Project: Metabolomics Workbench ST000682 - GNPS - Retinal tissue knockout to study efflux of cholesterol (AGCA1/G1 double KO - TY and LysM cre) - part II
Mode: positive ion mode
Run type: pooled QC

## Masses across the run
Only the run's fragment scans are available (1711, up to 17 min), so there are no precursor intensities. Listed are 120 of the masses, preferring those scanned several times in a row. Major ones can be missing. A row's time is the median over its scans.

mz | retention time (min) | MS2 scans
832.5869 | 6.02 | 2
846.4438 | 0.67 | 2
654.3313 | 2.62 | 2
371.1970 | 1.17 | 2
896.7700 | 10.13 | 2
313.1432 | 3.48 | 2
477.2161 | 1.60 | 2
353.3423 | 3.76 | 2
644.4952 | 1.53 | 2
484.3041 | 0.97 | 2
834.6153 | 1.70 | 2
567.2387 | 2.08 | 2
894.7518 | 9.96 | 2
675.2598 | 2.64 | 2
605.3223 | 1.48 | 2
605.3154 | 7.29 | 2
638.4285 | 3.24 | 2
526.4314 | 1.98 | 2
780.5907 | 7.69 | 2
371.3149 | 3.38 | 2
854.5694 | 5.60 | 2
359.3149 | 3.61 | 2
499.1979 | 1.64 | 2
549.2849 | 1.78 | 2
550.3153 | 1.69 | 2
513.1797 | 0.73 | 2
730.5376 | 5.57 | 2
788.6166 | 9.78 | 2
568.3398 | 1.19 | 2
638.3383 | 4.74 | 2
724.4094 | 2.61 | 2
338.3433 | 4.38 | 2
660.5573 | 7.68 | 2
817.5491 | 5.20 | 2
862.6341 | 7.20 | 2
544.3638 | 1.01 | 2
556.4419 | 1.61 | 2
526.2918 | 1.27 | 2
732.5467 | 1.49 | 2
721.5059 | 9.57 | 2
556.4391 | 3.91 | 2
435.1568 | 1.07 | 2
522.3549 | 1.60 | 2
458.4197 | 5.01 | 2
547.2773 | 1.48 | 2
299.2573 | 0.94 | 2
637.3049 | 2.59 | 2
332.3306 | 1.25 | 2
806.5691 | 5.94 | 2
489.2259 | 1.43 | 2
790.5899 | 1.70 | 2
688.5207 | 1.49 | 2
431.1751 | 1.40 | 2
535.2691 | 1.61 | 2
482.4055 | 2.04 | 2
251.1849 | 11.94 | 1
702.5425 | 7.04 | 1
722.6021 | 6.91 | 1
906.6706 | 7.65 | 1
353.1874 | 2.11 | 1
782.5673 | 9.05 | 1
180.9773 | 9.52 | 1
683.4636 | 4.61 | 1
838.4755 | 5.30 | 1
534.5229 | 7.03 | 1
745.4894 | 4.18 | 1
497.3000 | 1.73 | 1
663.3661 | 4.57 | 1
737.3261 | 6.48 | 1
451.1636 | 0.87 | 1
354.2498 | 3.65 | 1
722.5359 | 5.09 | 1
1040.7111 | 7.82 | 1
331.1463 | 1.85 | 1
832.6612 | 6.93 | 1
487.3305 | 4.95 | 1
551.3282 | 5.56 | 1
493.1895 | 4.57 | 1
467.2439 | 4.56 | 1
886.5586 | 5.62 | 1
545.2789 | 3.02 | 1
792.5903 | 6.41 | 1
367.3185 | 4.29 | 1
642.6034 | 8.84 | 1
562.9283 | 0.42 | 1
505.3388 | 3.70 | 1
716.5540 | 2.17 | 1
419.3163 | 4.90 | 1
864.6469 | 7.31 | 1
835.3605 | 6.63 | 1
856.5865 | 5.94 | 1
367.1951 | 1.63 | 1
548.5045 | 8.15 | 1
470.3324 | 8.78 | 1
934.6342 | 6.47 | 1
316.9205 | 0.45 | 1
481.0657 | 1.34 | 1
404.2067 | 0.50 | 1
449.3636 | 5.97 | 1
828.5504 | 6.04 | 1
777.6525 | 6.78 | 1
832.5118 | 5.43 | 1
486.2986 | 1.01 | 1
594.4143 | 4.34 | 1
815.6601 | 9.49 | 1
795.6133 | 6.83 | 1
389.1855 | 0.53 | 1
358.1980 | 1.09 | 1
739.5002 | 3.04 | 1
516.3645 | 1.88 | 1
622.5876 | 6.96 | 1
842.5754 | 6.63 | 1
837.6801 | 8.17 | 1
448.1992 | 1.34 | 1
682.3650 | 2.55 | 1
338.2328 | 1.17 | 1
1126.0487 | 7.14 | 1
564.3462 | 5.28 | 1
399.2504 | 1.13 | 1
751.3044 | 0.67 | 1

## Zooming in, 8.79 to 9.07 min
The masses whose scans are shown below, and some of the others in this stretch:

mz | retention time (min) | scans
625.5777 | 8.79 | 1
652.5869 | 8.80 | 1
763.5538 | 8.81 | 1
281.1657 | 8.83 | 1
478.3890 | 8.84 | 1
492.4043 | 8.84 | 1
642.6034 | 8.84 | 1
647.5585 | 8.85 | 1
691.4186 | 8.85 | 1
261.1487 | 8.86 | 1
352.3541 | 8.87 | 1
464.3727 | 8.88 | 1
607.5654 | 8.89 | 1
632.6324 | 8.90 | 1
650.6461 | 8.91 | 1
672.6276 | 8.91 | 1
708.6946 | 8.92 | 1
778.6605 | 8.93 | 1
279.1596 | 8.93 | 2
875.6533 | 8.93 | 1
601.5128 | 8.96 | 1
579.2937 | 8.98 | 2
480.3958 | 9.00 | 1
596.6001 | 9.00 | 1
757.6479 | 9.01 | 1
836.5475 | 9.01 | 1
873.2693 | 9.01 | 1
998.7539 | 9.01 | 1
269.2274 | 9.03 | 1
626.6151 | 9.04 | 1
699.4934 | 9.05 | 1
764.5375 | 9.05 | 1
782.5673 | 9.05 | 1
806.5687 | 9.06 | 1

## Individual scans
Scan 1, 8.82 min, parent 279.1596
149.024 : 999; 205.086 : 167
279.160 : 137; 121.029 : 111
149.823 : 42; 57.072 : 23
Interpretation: Likely formula C16H22O4 ([M+H]+, ion C16H23O4+). Class: Benzene and substituted derivatives.
Fragment ions:
  121.029: C7H5O2+
  149.024: C8H5O3+
  205.086: C12H13O3+
  279.160: precursor
Chance of each structure for C16H22O4 [M+H]+:
  Octyl hydrogen phthalate, CCCCCCCCOC(=O)c1ccccc1C(=O)O, p=0.49
  Dibutyl phthalate, CCCCOC(=O)c1ccccc1C(=O)OCCCC, p=0.10
  Diisobutyl phthalate, CC(C)COC(=O)c1ccccc1C(=O)OCC(C)C, p=0.03
  none of these, p=0.38

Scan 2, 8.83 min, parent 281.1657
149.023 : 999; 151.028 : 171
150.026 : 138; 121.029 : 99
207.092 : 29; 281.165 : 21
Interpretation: Likely formula C16H22O4 ([M+H]+, ion C16H23O4+). Class: Benzene and substituted derivatives. The selected precursor is its M+2 isotope peak.

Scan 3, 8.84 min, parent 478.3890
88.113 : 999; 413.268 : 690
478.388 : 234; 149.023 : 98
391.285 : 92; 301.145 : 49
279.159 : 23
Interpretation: Tentative composition C29H52NO4+. Class: Steroids and steroid derivatives. This scan alone may not settle the call.
Fragment ions:
  88.113: C5H14N+
  149.023: C8H5O3+
  391.285: C24H39O4+
  478.388: precursor

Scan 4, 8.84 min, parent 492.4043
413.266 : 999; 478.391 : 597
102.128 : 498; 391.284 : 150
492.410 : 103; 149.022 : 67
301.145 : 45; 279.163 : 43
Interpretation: Ion formula C30H54NO4+; adduct and structure open. This scan alone may not settle the call.
Fragment ions:
  102.128: C6H16N+
  391.284: C24H39O4+
  478.391: C29H52NO4+
  492.410: precursor

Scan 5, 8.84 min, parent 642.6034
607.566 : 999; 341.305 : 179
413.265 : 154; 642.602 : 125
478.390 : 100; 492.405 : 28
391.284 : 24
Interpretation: Likely formula C39H76O5 ([M+NH4]+, ion C39H80NO5+). Class: Glycerolipids.
Fragment ions:
  341.305: C21H41O3+
  607.566: C39H75O4+
  642.602: precursor

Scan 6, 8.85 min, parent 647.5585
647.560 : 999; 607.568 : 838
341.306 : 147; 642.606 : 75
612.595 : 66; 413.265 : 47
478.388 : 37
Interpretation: Comes out with scan 5, and together they fit one molecule, C39H76O5, as [M+NH4]+ there and [M+Na]+ here. So this ion is probably C39H76NaO5+.
Fragment ions:
  341.306: C21H41O3+
  647.560: precursor

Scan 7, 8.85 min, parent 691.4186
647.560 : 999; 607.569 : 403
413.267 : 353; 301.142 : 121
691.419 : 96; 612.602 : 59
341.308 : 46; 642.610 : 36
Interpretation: Likely formula C40H60O8 ([M+Na]+, ion C40H60NaO8+). Some main peaks are unassigned, so the spectrum may be mixed.

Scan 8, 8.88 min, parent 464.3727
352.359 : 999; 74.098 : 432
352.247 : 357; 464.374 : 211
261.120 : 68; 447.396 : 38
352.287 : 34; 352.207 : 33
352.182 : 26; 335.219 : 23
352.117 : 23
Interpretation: Tentative composition C28H50NO4+. This scan alone may not settle the call.
Fragment ions:
  352.247: C20H34NO4+
  352.359: C23H46NO+
  464.374: precursor

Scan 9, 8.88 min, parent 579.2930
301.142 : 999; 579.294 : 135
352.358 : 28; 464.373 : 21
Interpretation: Tentative composition C32H44NaO8+.

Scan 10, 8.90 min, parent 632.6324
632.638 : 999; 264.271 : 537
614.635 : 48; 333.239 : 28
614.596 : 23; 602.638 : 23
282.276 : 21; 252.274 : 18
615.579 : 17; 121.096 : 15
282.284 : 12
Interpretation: Tentative composition C42H82NO2+. This scan alone may not settle the call.

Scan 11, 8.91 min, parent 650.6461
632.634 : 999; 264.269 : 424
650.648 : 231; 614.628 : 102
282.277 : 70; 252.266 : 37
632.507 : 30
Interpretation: Fragments are those of a ceramide. Mass fits Cer 18:1;O2/24:0, C42H83NO3, as [M+H]+.
Fragment ions:
  264.269: C18H34N+
  614.628: C42H80NO+
  632.634: C42H82NO2+
  650.648: precursor

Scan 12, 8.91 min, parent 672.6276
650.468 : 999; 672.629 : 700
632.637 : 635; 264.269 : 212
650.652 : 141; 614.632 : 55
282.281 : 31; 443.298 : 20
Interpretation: Comes out with scan 11, and the two masses fit one molecule, C42H83NO3, as [M+H]+ there and [M+Na]+ here. That would make the ion C42H83NNaO3+.

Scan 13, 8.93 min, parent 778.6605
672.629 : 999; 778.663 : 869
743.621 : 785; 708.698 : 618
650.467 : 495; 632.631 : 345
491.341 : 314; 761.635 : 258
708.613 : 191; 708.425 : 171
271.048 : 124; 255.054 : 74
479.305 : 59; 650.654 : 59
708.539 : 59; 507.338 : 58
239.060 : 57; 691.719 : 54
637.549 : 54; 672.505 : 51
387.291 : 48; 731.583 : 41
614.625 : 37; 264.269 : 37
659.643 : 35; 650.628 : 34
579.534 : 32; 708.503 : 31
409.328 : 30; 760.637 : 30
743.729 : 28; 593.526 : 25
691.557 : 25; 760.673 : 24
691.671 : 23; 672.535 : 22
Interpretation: Precursor loses NH3 to 761.635, H2O + NH3 to 743.621.

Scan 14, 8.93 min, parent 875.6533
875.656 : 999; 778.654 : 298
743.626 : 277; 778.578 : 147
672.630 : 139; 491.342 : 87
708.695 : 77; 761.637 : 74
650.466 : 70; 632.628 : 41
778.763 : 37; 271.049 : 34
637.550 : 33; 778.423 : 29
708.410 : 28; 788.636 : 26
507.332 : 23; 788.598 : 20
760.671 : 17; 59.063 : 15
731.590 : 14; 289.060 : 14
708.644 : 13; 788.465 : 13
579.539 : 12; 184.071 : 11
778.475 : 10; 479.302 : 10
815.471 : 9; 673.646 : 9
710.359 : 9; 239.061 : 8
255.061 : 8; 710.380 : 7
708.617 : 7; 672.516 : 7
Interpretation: Tentative composition C50H93NaO8P+. This ion alone may not settle the call.
Fragment ions:
  579.539: C37H71O4+
  632.628: C46H80+•
  875.656: precursor

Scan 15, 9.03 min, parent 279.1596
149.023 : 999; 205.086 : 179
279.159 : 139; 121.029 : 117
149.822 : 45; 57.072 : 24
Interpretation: Likely formula C16H22O4 ([M+H]+, ion C16H23O4+).
Fragment ions:
  121.029: C7H5O2+
  149.023: C8H5O3+
  205.086: C12H13O3+
  279.159: precursor
Chance of each structure for C16H22O4 [M+H]+:
  Octyl hydrogen phthalate, CCCCCCCCOC(=O)c1ccccc1C(=O)O, p=0.44
  Dibutyl phthalate, CCCCOC(=O)c1ccccc1C(=O)OCCCC, p=0.12
  Diisobutyl phthalate, CC(C)COC(=O)c1ccccc1C(=O)OCC(C)C, p=0.04
  none of these, p=0.40

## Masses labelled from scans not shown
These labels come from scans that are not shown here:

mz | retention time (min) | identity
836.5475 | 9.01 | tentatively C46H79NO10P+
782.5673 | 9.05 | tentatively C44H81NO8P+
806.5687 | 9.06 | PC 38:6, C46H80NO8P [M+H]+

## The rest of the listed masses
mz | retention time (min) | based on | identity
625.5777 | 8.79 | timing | probably [M+H]+ of the molecule that gives 642.6034 (C39H76O5)
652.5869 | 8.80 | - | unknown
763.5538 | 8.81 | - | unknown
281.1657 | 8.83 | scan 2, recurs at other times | perhaps an isotope peak of C16H23O4+ (perhaps background, or a peak's tail)
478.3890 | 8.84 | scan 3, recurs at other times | tentatively C29H52NO4+ (perhaps background, or a peak's tail)
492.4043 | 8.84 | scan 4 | probably C30H54NO4+
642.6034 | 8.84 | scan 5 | probably C39H76O5 [M+NH4]+
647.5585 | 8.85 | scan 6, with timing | probably [M+Na]+ of the molecule that gives 642.6034 (C39H76O5)
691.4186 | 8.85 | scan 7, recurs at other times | probably C40H60O8 [M+Na]+ (the spectrum may be mixed) (perhaps background, or a peak's tail)
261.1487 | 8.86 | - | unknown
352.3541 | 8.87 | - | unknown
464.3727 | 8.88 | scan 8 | tentatively C28H50NO4+
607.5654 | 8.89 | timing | probably [M+H-H2O]+ of the molecule that gives 642.6034 (C39H76O5)
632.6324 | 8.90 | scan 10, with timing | probably [M+H-H2O]+ of the molecule that gives 650.6461 (Cer 18:1;O2/24:0)
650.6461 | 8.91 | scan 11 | Cer 18:1;O2/24:0, C42H83NO3 [M+H]+
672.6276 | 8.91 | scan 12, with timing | probably [M+Na]+ of the molecule that gives 650.6461 (Cer 18:1;O2/24:0)
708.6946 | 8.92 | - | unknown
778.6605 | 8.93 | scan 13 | unknown
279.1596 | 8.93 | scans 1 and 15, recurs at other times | probably C16H22O4 [M+H]+ (perhaps background, or a peak's tail)
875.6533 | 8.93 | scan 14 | tentatively C50H93NaO8P+
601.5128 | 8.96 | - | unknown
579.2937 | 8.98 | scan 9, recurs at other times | tentatively C32H44NaO8+ (perhaps background, or a peak's tail)
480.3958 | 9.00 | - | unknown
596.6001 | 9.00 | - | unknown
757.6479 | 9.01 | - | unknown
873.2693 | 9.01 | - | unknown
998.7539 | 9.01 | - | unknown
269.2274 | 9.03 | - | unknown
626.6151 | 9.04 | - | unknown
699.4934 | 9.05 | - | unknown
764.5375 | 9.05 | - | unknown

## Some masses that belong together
- At 8.84 min, 4 masses probably come from one molecule, C39H76O5: 642.6034 [M+NH4]+, 625.5777 [M+H]+, 647.5585 [M+Na]+ and 607.5654 [M+H-H2O]+.
- At 8.91 min, 3 masses probably come from one molecule, Cer 18:1;O2/24:0 (C42H83NO3): 650.6461 [M+H]+, 672.6276 [M+Na]+ and 632.6324 [M+H-H2O]+.